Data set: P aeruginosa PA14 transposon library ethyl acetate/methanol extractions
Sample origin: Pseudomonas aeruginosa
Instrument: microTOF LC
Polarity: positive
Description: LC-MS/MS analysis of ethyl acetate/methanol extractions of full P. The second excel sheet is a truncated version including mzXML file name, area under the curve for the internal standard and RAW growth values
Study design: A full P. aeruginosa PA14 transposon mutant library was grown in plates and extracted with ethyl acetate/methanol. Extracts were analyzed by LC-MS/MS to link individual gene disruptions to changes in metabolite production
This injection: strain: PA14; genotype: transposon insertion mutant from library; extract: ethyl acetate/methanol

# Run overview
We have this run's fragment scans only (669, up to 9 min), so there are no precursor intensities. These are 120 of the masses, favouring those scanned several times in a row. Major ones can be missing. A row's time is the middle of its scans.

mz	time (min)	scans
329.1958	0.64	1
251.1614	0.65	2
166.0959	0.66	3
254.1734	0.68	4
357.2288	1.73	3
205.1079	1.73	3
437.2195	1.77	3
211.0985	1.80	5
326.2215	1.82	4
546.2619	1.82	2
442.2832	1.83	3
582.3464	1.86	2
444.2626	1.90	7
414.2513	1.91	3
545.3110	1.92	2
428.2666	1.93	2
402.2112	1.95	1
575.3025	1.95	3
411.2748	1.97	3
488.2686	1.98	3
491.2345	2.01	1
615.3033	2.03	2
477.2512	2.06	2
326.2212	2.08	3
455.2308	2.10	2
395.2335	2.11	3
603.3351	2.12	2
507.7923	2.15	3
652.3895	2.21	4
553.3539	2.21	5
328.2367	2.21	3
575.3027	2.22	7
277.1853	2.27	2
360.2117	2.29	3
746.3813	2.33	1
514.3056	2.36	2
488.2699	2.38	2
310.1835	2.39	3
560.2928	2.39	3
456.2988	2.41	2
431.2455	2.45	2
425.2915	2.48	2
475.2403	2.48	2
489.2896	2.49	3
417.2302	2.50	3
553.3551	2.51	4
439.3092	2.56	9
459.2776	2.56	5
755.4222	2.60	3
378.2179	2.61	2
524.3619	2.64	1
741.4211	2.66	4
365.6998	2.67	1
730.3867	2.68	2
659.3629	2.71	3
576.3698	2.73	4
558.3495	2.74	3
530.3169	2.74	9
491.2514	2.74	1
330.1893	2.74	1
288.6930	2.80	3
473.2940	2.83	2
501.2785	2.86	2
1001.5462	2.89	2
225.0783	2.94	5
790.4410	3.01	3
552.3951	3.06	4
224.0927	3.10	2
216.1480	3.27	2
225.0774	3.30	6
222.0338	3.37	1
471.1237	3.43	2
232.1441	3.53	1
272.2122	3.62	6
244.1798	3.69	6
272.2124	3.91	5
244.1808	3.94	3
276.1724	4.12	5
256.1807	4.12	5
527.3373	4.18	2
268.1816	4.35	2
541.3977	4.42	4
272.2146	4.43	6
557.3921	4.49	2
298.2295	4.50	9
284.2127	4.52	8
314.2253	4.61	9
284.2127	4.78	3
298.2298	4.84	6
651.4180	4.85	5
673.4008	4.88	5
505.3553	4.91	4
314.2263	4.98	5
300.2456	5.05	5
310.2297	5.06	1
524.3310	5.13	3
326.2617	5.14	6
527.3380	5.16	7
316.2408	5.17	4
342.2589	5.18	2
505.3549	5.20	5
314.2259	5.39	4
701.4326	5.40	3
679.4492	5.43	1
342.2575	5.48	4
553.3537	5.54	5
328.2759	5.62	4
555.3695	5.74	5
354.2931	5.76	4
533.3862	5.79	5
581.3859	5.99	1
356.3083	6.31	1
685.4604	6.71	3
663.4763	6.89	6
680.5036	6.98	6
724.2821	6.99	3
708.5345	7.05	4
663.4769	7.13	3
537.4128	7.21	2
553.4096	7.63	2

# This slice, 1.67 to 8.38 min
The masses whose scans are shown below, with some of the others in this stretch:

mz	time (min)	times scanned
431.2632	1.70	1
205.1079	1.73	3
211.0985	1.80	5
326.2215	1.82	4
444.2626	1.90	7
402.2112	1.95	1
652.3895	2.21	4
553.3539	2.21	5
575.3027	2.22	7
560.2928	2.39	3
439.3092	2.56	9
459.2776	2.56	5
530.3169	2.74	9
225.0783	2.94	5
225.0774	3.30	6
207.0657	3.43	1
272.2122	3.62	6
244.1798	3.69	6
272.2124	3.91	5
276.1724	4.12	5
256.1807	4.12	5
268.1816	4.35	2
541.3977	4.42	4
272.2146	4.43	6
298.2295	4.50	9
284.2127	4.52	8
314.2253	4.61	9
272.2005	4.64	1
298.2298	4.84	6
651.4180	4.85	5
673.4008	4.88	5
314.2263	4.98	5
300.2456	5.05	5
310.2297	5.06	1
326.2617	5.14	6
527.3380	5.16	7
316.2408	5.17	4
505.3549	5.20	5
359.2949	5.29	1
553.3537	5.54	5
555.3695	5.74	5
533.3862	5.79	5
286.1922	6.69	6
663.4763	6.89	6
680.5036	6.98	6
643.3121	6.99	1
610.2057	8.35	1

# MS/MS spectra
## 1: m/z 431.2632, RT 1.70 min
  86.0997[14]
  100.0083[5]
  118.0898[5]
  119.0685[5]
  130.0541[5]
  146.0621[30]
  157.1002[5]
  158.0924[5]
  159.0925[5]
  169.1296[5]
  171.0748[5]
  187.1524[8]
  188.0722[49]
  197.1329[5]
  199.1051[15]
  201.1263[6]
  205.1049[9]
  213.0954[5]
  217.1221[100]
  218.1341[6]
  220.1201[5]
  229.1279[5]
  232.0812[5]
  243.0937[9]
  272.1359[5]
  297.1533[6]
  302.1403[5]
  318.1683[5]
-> Best ion formula, uncertain: C18H35N6O6+. Another ion of the same compound would help confirm this. Estimated probability 0.79.
Peaks:
  157.1002 C12H13+
  158.0924 C6H12N3O2+
  159.0925 C10H11N2+
  188.0722 C11H10NO2+
  199.1051 C4H15N4O5+
  201.1263 C14H17O+
  272.1359 C10H18N5O4+

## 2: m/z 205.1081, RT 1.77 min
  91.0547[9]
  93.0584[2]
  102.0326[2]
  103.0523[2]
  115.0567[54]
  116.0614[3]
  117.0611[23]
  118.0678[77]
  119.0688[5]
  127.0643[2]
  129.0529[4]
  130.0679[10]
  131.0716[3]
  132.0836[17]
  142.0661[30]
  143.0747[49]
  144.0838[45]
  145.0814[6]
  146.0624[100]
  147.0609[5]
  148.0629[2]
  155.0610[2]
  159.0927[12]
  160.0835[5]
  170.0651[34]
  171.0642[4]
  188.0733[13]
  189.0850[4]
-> Likely calcium adduct ion: CaC6H19N3O2+. Estimated probability 0.71.

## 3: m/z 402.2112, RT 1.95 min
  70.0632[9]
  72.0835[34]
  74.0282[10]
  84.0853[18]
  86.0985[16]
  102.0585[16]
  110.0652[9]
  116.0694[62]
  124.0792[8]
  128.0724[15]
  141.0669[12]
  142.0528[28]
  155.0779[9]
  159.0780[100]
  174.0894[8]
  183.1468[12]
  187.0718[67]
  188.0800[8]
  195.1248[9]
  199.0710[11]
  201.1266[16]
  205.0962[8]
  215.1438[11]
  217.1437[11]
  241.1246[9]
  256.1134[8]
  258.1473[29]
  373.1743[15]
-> Best ion formula, uncertain: C15H28N7O6+. The call may need more than this one scan. Estimated probability 0.54.
Peaks:
  70.0632 C4H8N+
  128.0724 C6H10NO2+
  141.0669 C6H9N2O2+
  159.0780 C6H11N2O3+
  205.0962 C11H13N2O2+
  256.1134 C8H14N7O3+

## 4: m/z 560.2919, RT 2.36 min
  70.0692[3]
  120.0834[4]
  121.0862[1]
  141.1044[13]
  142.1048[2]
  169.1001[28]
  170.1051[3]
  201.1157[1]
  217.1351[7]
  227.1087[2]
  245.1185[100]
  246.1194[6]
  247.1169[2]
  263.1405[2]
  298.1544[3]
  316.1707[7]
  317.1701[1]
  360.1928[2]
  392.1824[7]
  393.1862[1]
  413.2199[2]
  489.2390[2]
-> Likely formula C24H41N5O10 ([M+H]+, ion C24H42N5O10+). This scan alone may not settle the call. Estimated probability 0.79.
Candidates for C24H41N5O10 [M+H]+, with the chance of each:
  CCC(C)C(NC(=O)C(CCC(=O)O)NC(=O)C(N)C(C)O)C(=O)N1CCCC1C(=O)NC(C(=O)O)C(C)O (in silico): 0.09
  CC(C)CC(NC(=O)C(CCC(=O)O)NC(=O)C(N)C(C)O)C(=O)N1CCCC1C(=O)NC(C(=O)O)C(C)O (in silico): 0.05
  not listed: 0.86
Peaks:
  169.1001 C13H13+
  217.1351 C13H17N2O+
  245.1185 C15H17O3+
  316.1707 C10H26N3O8+

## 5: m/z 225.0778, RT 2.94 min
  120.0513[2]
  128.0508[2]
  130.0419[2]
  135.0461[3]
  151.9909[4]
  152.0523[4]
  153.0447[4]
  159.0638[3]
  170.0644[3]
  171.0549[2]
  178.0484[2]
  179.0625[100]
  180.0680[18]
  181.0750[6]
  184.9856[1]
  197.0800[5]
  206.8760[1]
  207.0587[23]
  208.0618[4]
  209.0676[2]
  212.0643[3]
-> Best ion formula, uncertain: C12H9N4O+. Some main peaks are unassigned, so the spectrum may be mixed.

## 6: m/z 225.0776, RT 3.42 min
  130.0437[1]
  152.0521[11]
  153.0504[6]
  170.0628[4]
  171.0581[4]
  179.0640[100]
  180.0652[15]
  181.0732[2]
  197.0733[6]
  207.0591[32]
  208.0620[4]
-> Best ion formula, uncertain: C12H9N4O+. Some main peaks are unassigned, so the spectrum may be mixed.

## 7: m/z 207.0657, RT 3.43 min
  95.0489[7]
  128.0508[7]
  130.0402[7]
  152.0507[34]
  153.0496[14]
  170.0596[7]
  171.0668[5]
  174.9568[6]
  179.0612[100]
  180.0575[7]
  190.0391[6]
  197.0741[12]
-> Likely calcium adduct ion: CaC6H14N3ONa+. This scan alone may not settle the call. Estimated probability 0.62.

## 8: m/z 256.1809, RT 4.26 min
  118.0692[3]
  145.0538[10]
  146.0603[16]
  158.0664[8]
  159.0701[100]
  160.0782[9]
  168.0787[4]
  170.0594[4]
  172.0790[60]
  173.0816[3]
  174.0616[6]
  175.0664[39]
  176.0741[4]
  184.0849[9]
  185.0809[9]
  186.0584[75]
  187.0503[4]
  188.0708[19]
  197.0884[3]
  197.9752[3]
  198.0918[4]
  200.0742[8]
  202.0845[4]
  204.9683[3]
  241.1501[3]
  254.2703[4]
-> Likely calcium adduct ion: CaC12H28N2O+. This scan alone may not settle the call. Estimated probability 0.70.

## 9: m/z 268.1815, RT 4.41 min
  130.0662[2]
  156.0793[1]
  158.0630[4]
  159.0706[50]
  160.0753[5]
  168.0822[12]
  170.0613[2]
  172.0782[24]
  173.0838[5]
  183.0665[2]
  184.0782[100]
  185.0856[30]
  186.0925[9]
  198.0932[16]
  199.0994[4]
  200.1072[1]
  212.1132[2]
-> Likely calcium adduct ion: CaC13H28N2O+. Estimated probability 0.77.

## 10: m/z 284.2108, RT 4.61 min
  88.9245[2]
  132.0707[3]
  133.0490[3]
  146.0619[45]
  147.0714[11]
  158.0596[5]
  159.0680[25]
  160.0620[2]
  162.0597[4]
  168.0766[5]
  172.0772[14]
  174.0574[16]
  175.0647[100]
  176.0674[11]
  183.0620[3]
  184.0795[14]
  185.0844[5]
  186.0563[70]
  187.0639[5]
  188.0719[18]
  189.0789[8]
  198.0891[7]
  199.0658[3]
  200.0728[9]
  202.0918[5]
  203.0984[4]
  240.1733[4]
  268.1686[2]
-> Likely calcium adduct ion: CaC14H32N2O+. This scan alone may not settle the call. Estimated probability 0.81.

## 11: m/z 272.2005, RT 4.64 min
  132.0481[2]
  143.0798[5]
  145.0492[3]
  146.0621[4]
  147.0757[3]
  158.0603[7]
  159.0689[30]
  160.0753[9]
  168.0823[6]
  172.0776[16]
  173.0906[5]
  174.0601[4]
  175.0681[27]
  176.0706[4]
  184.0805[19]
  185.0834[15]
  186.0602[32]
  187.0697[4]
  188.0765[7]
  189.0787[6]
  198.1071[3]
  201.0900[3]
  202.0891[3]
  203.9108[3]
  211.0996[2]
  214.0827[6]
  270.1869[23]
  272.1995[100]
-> Likely formula C18H25NO ([M+H]+, ion C18H26NO+).

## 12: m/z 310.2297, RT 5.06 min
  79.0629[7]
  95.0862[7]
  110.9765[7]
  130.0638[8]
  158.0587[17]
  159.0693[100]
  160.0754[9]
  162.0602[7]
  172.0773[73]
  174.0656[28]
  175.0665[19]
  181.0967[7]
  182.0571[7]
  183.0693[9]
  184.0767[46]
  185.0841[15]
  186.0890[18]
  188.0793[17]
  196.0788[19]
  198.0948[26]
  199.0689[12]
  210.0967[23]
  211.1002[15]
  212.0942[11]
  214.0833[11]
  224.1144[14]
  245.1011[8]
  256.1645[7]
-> Likely calcium adduct ion: CaC16H34N2O+. Estimated probability 0.59.

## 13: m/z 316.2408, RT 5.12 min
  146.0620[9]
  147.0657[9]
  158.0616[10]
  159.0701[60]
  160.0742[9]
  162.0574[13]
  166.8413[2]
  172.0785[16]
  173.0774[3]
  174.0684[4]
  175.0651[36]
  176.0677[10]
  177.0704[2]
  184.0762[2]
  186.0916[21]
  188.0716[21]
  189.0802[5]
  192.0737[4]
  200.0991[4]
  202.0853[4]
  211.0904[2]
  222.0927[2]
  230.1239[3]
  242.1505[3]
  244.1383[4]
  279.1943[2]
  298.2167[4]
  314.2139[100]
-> Likely magnesium adduct ion: MgC16H33N2ONa+. Estimated probability 0.55.

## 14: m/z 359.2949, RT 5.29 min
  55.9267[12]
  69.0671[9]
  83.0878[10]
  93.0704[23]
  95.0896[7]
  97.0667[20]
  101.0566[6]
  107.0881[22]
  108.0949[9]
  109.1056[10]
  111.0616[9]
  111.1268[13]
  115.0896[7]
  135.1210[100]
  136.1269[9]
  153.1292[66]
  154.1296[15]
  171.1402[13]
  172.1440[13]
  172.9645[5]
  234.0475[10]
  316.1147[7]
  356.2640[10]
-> Best ion formula, uncertain: C24H39O2+. Some main peaks are unassigned, so the spectrum may be mixed.

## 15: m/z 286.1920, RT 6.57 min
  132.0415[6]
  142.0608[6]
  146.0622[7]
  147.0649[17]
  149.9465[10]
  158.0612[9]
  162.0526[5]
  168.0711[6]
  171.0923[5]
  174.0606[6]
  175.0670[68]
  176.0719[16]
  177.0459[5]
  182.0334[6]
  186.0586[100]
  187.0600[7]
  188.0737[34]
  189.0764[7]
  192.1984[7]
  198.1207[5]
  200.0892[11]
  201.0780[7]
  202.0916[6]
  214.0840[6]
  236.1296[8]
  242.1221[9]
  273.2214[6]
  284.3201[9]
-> Likely calcium adduct ion: CaC13H30N2O2+. Estimated probability 0.54.

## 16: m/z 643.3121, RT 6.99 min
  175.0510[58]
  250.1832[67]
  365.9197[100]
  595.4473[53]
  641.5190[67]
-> Best ion formula, uncertain: C36H43N4O7+.

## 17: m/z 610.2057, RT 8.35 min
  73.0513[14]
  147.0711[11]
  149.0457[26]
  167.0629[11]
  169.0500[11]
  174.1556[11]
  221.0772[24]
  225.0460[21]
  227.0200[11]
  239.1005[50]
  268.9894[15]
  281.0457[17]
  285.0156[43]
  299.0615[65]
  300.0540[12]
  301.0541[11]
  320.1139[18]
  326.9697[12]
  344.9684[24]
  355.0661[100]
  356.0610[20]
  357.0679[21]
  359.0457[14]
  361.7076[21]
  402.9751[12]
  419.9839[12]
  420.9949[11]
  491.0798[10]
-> Reads as siloxane background ion. This scan alone may not settle the call. Estimated probability 0.82.

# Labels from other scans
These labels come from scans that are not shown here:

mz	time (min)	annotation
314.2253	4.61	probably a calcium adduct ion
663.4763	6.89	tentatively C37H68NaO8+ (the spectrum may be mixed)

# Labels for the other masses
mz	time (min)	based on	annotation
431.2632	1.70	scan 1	tentatively C18H35N6O6+
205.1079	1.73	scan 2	probably a calcium adduct ion
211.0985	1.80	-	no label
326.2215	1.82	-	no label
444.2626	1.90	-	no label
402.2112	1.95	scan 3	tentatively C15H28N7O6+
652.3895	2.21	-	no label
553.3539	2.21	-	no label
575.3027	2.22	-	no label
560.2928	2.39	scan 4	probably C24H41N5O10 [M+H]+
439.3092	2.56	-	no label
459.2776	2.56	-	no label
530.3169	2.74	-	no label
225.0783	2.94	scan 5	tentatively C12H9N4O+ (the spectrum may be mixed)
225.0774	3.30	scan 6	tentatively C12H9N4O+ (the spectrum may be mixed)
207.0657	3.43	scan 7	probably a calcium adduct ion
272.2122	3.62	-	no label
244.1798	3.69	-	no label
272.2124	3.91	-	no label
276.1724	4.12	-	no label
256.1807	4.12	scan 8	probably a calcium adduct ion
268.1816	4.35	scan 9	probably a calcium adduct ion
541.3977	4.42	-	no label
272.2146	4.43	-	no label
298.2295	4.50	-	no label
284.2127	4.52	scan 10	probably a calcium adduct ion
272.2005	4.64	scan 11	probably C18H25NO [M+H]+
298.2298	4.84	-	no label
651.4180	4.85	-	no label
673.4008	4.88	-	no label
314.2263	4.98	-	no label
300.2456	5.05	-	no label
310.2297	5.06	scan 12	probably a calcium adduct ion
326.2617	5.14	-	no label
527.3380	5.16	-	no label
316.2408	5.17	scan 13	probably a magnesium adduct ion
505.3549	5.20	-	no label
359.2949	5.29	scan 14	tentatively C24H39O2+ (the spectrum may be mixed)
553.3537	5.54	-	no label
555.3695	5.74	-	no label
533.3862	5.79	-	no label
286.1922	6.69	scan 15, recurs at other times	probably a calcium adduct ion (perhaps background, or a peak's tail)
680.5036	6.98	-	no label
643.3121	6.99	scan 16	tentatively C36H43N4O7+
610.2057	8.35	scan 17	probably a siloxane background ion